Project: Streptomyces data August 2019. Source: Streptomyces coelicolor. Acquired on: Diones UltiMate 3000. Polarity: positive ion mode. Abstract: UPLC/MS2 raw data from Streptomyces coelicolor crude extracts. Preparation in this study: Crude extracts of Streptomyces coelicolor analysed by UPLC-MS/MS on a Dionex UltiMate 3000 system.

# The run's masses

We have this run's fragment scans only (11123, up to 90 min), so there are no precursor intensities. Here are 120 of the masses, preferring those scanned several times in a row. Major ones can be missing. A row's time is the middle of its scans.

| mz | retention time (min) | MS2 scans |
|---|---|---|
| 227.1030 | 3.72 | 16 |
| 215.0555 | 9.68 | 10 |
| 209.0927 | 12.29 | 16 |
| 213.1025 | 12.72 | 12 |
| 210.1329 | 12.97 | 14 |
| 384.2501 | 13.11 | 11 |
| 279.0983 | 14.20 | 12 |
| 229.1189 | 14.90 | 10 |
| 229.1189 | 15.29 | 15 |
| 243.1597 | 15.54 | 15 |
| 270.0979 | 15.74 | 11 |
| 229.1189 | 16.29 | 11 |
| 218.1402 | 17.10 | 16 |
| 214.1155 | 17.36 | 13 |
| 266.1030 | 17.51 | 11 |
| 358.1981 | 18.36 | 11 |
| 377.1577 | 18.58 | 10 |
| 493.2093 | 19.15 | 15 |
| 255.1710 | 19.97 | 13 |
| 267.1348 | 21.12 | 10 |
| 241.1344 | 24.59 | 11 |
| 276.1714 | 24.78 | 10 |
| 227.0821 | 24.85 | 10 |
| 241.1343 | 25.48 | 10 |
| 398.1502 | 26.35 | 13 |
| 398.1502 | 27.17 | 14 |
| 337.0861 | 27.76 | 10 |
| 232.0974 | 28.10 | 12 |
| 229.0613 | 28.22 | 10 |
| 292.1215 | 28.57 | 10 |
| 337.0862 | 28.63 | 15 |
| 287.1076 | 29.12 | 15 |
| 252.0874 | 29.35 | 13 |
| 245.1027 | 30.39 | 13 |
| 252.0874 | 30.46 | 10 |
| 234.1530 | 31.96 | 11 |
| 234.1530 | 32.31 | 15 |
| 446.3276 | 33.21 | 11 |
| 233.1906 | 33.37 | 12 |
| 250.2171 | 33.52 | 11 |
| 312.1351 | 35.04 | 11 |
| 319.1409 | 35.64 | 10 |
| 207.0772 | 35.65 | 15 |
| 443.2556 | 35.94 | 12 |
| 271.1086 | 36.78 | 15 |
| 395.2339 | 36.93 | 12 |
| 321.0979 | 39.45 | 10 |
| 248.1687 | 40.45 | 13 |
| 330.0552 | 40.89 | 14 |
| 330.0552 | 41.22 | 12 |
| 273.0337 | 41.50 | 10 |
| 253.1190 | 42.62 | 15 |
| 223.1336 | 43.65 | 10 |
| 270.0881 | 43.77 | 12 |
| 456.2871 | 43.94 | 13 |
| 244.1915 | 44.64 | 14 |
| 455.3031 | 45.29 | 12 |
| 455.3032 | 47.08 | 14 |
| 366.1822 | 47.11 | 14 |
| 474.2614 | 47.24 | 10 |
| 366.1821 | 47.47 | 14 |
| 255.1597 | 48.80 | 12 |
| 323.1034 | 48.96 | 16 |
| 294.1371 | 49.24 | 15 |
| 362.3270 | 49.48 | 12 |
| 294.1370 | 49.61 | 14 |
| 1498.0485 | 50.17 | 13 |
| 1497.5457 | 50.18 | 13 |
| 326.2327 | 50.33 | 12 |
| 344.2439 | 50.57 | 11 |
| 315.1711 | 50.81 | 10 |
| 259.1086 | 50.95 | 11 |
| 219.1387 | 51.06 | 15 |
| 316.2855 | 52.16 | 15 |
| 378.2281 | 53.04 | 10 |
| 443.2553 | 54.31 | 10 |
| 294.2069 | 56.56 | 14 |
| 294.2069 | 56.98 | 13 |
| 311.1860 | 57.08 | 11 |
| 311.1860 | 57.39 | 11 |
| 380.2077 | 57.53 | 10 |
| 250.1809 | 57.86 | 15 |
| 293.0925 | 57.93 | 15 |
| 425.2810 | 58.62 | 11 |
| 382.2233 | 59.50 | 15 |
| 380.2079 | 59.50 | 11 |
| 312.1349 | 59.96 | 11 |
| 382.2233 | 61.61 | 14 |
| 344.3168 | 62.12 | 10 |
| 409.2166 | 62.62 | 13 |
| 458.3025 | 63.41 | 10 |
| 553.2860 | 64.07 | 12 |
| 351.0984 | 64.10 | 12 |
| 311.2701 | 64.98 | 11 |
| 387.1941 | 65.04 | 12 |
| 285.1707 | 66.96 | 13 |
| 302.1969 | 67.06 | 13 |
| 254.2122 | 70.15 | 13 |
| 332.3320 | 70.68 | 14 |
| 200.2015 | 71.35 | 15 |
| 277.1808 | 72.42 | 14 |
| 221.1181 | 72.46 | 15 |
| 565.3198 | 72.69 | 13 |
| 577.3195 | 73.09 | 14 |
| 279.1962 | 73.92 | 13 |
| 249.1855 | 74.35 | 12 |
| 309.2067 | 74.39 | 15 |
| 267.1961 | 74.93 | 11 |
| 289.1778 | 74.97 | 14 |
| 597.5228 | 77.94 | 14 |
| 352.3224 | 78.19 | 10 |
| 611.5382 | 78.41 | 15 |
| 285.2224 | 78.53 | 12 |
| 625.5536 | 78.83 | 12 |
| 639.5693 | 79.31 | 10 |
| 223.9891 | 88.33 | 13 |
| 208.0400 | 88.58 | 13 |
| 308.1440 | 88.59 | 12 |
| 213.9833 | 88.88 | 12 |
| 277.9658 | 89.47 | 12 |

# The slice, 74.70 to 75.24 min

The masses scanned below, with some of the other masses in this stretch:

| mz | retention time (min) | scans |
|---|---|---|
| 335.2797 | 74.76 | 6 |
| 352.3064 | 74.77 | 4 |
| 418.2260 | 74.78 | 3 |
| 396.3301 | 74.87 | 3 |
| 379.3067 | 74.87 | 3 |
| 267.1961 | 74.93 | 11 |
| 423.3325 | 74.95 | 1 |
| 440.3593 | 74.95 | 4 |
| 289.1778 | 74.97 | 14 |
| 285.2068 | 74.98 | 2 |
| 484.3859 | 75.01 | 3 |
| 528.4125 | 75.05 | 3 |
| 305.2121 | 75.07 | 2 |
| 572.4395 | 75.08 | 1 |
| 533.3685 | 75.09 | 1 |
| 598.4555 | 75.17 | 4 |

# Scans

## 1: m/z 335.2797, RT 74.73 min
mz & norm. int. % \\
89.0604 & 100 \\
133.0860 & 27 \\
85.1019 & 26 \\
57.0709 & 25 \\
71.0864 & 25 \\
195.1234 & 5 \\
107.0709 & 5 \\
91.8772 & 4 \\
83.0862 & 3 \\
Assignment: Tentatively 2-[2-[2-(2-decoxyethoxy)ethoxy]ethoxy]ethanol, CCCCCCCCCCOCCOCCOCCOCCO or a related isomer (C18H38O5, [M+H]+). Confidence 0.70.
Fragment ions: 57.0709: C4H9+; 71.0864: C5H11+; 85.1019: C6H13+; 107.0709: C4H11O3+; 195.1234: C8H19O5+

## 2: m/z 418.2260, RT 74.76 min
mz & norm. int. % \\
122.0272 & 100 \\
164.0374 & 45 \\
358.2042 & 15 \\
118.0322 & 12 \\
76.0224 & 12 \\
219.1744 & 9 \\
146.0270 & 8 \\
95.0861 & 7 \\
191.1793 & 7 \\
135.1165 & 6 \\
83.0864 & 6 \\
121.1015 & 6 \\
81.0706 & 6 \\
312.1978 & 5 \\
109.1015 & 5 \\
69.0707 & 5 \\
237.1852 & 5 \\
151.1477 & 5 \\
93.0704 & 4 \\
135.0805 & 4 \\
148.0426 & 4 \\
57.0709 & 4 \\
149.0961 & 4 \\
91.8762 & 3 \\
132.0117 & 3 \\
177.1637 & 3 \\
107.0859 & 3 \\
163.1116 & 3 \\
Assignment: Best ion formula, uncertain: C20H36NO6S+. Confidence 0.59.
Fragment ions: 69.0707: C5H9+; 76.0224: C2H6NS+; 81.0706: C6H9+; 83.0864: C6H11+; 93.0704: C7H9+; 95.0861: C7H11+; 109.1015: C8H13+; 118.0322: C4H8NOS+; 121.1015: C9H13+; 122.0272: C3H8NO2S+; 135.0805: C9H11O+; 135.1165: C10H15+; 146.0270: C5H8NO2S+; 148.0426: C5H10NO2S+; 151.1477: C11H19+; 164.0374: C5H10NO3S+; 191.1793: C14H23+; 219.1744: C15H23O+; 237.1852: C15H25O2+; 358.2042: C18H32NO4S+ (loss of C2H4O2)

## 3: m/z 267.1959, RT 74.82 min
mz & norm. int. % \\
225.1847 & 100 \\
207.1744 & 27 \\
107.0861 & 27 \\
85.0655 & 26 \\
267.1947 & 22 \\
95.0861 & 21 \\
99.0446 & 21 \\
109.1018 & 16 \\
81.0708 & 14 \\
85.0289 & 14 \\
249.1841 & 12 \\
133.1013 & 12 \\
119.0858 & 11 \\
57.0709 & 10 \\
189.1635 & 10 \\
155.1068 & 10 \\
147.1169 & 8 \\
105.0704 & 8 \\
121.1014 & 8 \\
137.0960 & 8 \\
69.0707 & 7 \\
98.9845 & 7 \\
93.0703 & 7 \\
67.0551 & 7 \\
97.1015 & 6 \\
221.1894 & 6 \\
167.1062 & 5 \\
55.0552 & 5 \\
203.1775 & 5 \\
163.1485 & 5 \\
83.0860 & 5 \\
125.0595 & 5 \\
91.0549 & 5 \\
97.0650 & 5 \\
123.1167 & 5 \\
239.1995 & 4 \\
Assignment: Best ion formula, uncertain: C16H27O3+. Confidence 0.81.
Fragment ions: 55.0552: C4H7+; 57.0709: C4H9+; 67.0551: C5H7+; 69.0707: C5H9+; 81.0708: C6H9+; 83.0860: C6H11+; 85.0289: C4H5O2+; 85.0655: C5H9O+; 91.0549: C7H7+; 93.0703: C7H9+; 95.0861: C7H11+; 97.0650: C6H9O+; 97.1015: C7H13+; 99.0446: C5H7O2+; 105.0704: C8H9+; 107.0861: C8H11+; 109.1018: C8H13+; 119.0858: C9H11+; 121.1014: C9H13+; 123.1167: C9H15+; 125.0595: C7H9O2+; 133.1013: C10H13+; 137.0960: C9H13O+; 147.1169: C11H15+; 155.1068: C9H15O2+; 163.1485: C12H19+; 167.1062: C10H15O2+; 189.1635: C14H21+ (loss of C2H6O3); 207.1744: C14H23O+ (loss of C2H4O2); 221.1894: C15H25O+ (loss of CH2O2); 225.1847: C14H25O2+ (loss of C2H2O); 267.1947: C16H27O3+ precursor

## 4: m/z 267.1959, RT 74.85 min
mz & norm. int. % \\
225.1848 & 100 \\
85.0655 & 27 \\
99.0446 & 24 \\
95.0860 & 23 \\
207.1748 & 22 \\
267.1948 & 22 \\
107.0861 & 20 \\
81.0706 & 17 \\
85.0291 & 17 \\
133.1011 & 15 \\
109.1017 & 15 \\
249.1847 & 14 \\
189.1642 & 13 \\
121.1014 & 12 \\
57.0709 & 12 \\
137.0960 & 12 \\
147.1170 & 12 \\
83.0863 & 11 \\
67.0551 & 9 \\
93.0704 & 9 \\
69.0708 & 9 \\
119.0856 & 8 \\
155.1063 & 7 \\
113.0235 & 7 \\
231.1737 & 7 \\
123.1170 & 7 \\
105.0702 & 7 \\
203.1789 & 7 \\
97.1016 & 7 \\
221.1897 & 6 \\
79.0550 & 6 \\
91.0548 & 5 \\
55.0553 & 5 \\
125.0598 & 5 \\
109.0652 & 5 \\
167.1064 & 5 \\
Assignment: Best ion formula, uncertain: C16H27O3+. Confidence 0.81.
Fragment ions: 57.0709: C4H9+; 67.0551: C5H7+; 69.0708: C5H9+; 79.0550: C6H7+; 81.0706: C6H9+; 83.0863: C6H11+; 85.0291: C4H5O2+; 85.0655: C5H9O+; 91.0548: C7H7+; 93.0704: C7H9+; 95.0860: C7H11+; 97.1016: C7H13+; 99.0446: C5H7O2+; 105.0702: C8H9+; 107.0861: C8H11+; 109.0652: C7H9O+; 109.1017: C8H13+; 113.0235: C5H5O3+; 119.0856: C9H11+; 121.1014: C9H13+; 123.1170: C9H15+; 125.0598: C7H9O2+; 133.1011: C10H13+; 137.0960: C9H13O+; 147.1170: C11H15+; 155.1063: C9H15O2+; 167.1064: C10H15O2+; 189.1642: C14H21+ (loss of C2H6O3); 203.1789: C15H23+ (loss of CH2O2 + H2O); 207.1748: C14H23O+ (loss of C2H4O2); 221.1897: C15H25O+ (loss of CH2O2); 225.1848: C14H25O2+ (loss of C2H2O); 231.1737: C16H23O+ (loss of 2 H2O); 249.1847: C16H25O2+ (loss of H2O); 267.1948: C16H27O3+ precursor

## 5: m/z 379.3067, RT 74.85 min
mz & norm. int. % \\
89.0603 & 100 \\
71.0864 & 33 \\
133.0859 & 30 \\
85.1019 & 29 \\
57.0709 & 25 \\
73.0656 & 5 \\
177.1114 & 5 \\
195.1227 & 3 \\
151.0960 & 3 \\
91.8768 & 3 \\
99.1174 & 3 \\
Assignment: Tentatively 2-[2-[2-[2-(2-decoxyethoxy)ethoxy]ethoxy]ethoxy]ethanol, CCCCCCCCCCOCCOCCOCCOCCOCCO or a related isomer (C20H42O6, [M+H]+). Confidence 0.62.
Fragment ions: 57.0709: C4H9+; 71.0864: C5H11+; 73.0656: C4H9O+; 85.1019: C6H13+; 89.0603: C4H9O2+; 133.0859: C6H13O3+; 177.1114: C8H17O4+

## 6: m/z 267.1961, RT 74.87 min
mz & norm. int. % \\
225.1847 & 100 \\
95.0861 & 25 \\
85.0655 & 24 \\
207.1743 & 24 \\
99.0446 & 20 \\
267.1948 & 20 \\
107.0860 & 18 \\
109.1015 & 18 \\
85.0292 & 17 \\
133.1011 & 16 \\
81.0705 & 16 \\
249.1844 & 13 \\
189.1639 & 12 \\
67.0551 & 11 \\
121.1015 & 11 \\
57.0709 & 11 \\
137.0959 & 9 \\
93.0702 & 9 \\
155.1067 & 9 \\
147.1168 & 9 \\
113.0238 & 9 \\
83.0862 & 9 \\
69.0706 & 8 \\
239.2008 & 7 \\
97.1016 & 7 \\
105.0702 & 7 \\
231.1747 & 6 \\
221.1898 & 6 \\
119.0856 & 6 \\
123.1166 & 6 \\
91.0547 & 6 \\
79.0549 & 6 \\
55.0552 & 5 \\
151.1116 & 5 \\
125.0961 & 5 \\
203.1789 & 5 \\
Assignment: Best ion formula, uncertain: C16H27O3+. Confidence 0.81.
Fragment ions: 55.0552: C4H7+; 57.0709: C4H9+; 67.0551: C5H7+; 69.0706: C5H9+; 79.0549: C6H7+; 81.0705: C6H9+; 83.0862: C6H11+; 85.0292: C4H5O2+; 85.0655: C5H9O+; 91.0547: C7H7+; 93.0702: C7H9+; 95.0861: C7H11+; 97.1016: C7H13+; 99.0446: C5H7O2+; 105.0702: C8H9+; 107.0860: C8H11+; 109.1015: C8H13+; 113.0238: C5H5O3+; 119.0856: C9H11+; 121.1015: C9H13+; 123.1166: C9H15+; 125.0961: C8H13O+; 133.1011: C10H13+; 137.0959: C9H13O+; 147.1168: C11H15+; 151.1116: C10H15O+; 155.1067: C9H15O2+; 189.1639: C14H21+ (loss of C2H6O3); 203.1789: C15H23+ (loss of CH2O2 + H2O); 207.1743: C14H23O+ (loss of C2H4O2); 221.1898: C15H25O+ (loss of CH2O2); 225.1847: C14H25O2+ (loss of C2H2O); 231.1747: C16H23O+ (loss of 2 H2O); 239.2008: C15H27O2+ (loss of CO); 249.1844: C16H25O2+ (loss of H2O); 267.1948: C16H27O3+ precursor

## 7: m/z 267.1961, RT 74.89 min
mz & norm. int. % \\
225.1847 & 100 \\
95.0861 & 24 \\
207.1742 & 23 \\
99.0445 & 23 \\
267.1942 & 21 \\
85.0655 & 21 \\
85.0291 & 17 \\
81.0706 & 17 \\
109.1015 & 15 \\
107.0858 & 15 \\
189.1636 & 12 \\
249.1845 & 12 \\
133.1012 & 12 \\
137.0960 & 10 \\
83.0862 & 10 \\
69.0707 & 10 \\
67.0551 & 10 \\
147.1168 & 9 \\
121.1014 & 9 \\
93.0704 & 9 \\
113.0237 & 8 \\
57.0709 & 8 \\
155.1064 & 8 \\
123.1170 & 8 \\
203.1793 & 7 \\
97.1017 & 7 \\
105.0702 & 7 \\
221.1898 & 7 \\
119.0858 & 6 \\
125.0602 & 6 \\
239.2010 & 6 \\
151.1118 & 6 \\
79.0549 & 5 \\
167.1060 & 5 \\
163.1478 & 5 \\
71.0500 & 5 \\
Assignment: Best ion formula, uncertain: C16H27O3+. Confidence 0.81.
Fragment ions: 57.0709: C4H9+; 67.0551: C5H7+; 69.0707: C5H9+; 71.0500: C4H7O+; 79.0549: C6H7+; 81.0706: C6H9+; 83.0862: C6H11+; 85.0291: C4H5O2+; 85.0655: C5H9O+; 93.0704: C7H9+; 95.0861: C7H11+; 97.1017: C7H13+; 99.0445: C5H7O2+; 105.0702: C8H9+; 107.0858: C8H11+; 109.1015: C8H13+; 113.0237: C5H5O3+; 119.0858: C9H11+; 121.1014: C9H13+; 123.1170: C9H15+; 125.0602: C7H9O2+; 133.1012: C10H13+; 137.0960: C9H13O+; 147.1168: C11H15+; 151.1118: C10H15O+; 155.1064: C9H15O2+; 163.1478: C12H19+; 167.1060: C10H15O2+; 189.1636: C14H21+ (loss of C2H6O3); 203.1793: C15H23+ (loss of CH2O2 + H2O); 207.1742: C14H23O+ (loss of C2H4O2); 221.1898: C15H25O+ (loss of CH2O2); 225.1847: C14H25O2+ (loss of C2H2O); 239.2010: C15H27O2+ (loss of CO); 249.1845: C16H25O2+ (loss of H2O); 267.1942: C16H27O3+ precursor

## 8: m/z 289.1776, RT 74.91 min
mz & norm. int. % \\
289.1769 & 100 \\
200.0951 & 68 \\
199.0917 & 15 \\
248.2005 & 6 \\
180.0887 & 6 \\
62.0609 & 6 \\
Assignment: Best ion formula, uncertain: C16H26NaO3+. Another ion of the same compound would help confirm this.

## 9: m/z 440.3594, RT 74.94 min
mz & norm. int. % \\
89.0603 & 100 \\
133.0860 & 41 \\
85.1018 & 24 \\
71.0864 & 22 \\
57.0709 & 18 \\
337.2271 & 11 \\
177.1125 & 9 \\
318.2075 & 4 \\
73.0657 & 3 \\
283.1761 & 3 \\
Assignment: Tentatively CCCCCCCCCCOCCOCCOCCOCCOCCOCCO or a related isomer (C22H46O7, [M+NH4]+). Confidence 0.62.
Fragment ions: 57.0709: C4H9+; 71.0864: C5H11+; 85.1018: C6H13+; 89.0603: C4H9O2+; 133.0860: C6H13O3+; 177.1125: C8H17O4+

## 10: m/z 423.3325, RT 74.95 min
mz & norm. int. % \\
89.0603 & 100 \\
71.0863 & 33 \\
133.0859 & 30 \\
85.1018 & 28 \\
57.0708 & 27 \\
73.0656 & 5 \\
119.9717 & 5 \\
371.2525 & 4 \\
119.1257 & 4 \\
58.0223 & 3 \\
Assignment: Elutes with scan 9, and the two masses fit one molecule, C22H46O7, as [M+NH4]+ there and [M+H]+ here. Tentatively CCCCCCCCCCOCCOCCOCCOCCOCCOCCO or a related isomer (C22H46O7, [M+H]+). Confidence 0.59.
Fragment ions: 57.0708: C4H9+; 71.0863: C5H11+; 73.0656: C4H9O+; 85.1018: C6H13+; 89.0603: C4H9O2+; 133.0859: C6H13O3+

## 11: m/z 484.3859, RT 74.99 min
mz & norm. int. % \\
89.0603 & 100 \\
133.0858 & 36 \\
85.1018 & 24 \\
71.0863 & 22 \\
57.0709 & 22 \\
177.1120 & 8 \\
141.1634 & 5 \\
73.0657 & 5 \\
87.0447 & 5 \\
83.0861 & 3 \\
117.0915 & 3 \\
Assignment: Tentatively CCCCCCCCCCOCCOCCOCCOCCOCCOCCOCCO or a related isomer (C24H50O8, [M+NH4]+). Confidence 0.66. Class: Organooxygen compounds.
Fragment ions: 57.0709: C4H9+; 71.0863: C5H11+; 73.0657: C4H9O+; 85.1018: C6H13+; 87.0447: C4H7O2+; 89.0603: C4H9O2+; 133.0858: C6H13O3+; 141.1634: C10H21+; 177.1120: C8H17O4+

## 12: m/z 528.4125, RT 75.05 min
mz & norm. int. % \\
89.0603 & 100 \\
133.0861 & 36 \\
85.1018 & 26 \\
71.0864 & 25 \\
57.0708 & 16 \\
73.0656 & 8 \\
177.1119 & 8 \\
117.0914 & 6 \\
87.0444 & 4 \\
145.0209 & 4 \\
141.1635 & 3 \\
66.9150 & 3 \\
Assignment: [M+NH4]+ of C26H54O9; probably CCCCCCCCCCOCCOCCOCCOCCOCCOCCOCCOCCO or a near isomer. Confidence 0.70.
Fragment ions: 57.0708: C4H9+; 71.0864: C5H11+; 73.0656: C4H9O+; 85.1018: C6H13+; 87.0444: C4H7O2+; 89.0603: C4H9O2+; 117.0914: C6H13O2+; 133.0861: C6H13O3+; 177.1119: C8H17O4+

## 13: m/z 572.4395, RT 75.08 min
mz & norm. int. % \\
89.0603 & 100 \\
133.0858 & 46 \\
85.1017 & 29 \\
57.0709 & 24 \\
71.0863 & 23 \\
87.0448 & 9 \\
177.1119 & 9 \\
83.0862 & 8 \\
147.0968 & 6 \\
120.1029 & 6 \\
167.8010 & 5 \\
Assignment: Tentatively CCCCCCCCCCOCCOCCOCCOCCOCCOCCOCCOCCOCCO or a related isomer (C28H58O10, [M+NH4]+). Confidence 0.52.
Fragment ions: 57.0709: C4H9+; 71.0863: C5H11+; 83.0862: C6H11+; 85.1017: C6H13+; 87.0448: C4H7O2+; 89.0603: C4H9O2+; 133.0858: C6H13O3+; 177.1119: C8H17O4+

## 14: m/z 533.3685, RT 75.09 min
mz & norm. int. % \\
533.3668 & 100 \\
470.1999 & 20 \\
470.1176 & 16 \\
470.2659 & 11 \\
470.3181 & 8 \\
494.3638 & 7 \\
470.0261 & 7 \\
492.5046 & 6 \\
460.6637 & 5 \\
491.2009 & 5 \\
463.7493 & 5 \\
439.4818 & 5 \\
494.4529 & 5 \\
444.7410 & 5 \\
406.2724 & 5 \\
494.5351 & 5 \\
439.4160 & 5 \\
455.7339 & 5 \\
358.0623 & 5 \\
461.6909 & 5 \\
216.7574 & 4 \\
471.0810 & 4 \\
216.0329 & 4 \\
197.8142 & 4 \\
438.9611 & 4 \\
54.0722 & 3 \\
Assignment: Elutes with scan 12, and the two masses fit one molecule, C26H54O9, as [M+NH4]+ there and [M+Na]+ here. That would make the ion C26H54NaO9+.

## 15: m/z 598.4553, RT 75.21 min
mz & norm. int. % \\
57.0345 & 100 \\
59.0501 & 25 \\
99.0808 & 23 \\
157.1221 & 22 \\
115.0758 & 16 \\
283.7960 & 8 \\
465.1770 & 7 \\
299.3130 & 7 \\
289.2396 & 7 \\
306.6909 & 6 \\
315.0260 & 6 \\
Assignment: Low-mass fragments fit 157.1221 C9H17O2+, 115.0758 C6H11O2+, 99.0808 C6H11O+.

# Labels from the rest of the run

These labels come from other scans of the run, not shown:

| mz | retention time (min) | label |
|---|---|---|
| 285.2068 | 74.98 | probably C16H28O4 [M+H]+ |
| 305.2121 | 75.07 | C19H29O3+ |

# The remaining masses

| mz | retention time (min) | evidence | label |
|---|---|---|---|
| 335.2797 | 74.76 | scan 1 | tentatively 2-[2-[2-(2-decoxyethoxy)ethoxy]ethoxy]ethanol or an isomer, C18H38O5 [M+H]+, usually a lab contaminant |
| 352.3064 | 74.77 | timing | probably [M+NH4]+ of the molecule that gives 335.2797 (C18H38O5), usually a lab contaminant |
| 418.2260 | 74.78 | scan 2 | tentatively C20H36NO6S+ |
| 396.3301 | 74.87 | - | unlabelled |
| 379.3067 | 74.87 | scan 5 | tentatively 2-[2-[2-[2-(2-decoxyethoxy)ethoxy]ethoxy]ethoxy]ethanol or an isomer, C20H42O6 [M+H]+, usually a lab contaminant |
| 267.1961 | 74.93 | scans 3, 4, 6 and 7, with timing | probably [M+H-H2O]+ of the molecule that gives 285.2068 (C16H28O4) |
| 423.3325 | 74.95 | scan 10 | tentatively CCCCCCCCCCOCCOCCOCCOCCOCCOCCO or an isomer, C22H46O7 [M+H]+, usually a lab contaminant |
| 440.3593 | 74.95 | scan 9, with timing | probably [M+NH4]+ of the molecule that gives 423.3325 (tentatively CCCCCCCCCCOCCOCCOCCOCCOCCOCCO or an isomer), usually a lab contaminant |
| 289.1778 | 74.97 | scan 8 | tentatively C16H26NaO3+ |
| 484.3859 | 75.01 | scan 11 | tentatively CCCCCCCCCCOCCOCCOCCOCCOCCOCCOCCO or an isomer, C24H50O8 [M+NH4]+, usually a lab contaminant |
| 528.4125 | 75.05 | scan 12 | likely CCCCCCCCCCOCCOCCOCCOCCOCCOCCOCCOCCO or an isomer, C26H54O9 [M+NH4]+, usually a lab contaminant |
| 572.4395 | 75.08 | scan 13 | tentatively CCCCCCCCCCOCCOCCOCCOCCOCCOCCOCCOCCOCCO or an isomer, C28H58O10 [M+NH4]+, usually a lab contaminant |
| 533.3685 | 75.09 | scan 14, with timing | probably [M+Na]+ of the molecule that gives 528.4125 (likely CCCCCCCCCCOCCOCCOCCOCCOCCOCCOCCOCCO or an isomer), usually a lab contaminant |
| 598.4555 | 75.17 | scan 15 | unlabelled |

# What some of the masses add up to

- At 74.76 min, 2 masses probably come from one molecule, tentatively 2-[2-[2-(2-decoxyethoxy)ethoxy]ethoxy]ethanol or an isomer (C18H38O5), usually a lab contaminant: 335.2797 [M+H]+ and 352.3064 [M+NH4]+.
- At 74.95 min, 2 masses probably come from one molecule, tentatively CCCCCCCCCCOCCOCCOCCOCCOCCOCCO or an isomer (C22H46O7), usually a lab contaminant: 423.3325 [M+H]+ and 440.3593 [M+NH4]+.
- At 74.98 min, 2 masses probably come from one molecule, C16H28O4: 285.2068 [M+H]+ and 267.1961 [M+H-H2O]+.
- At 75.05 min, 2 masses probably come from one molecule, likely CCCCCCCCCCOCCOCCOCCOCCOCCOCCOCCOCCO or an isomer (C26H54O9), usually a lab contaminant: 528.4125 [M+NH4]+ and 533.3685 [M+Na]+.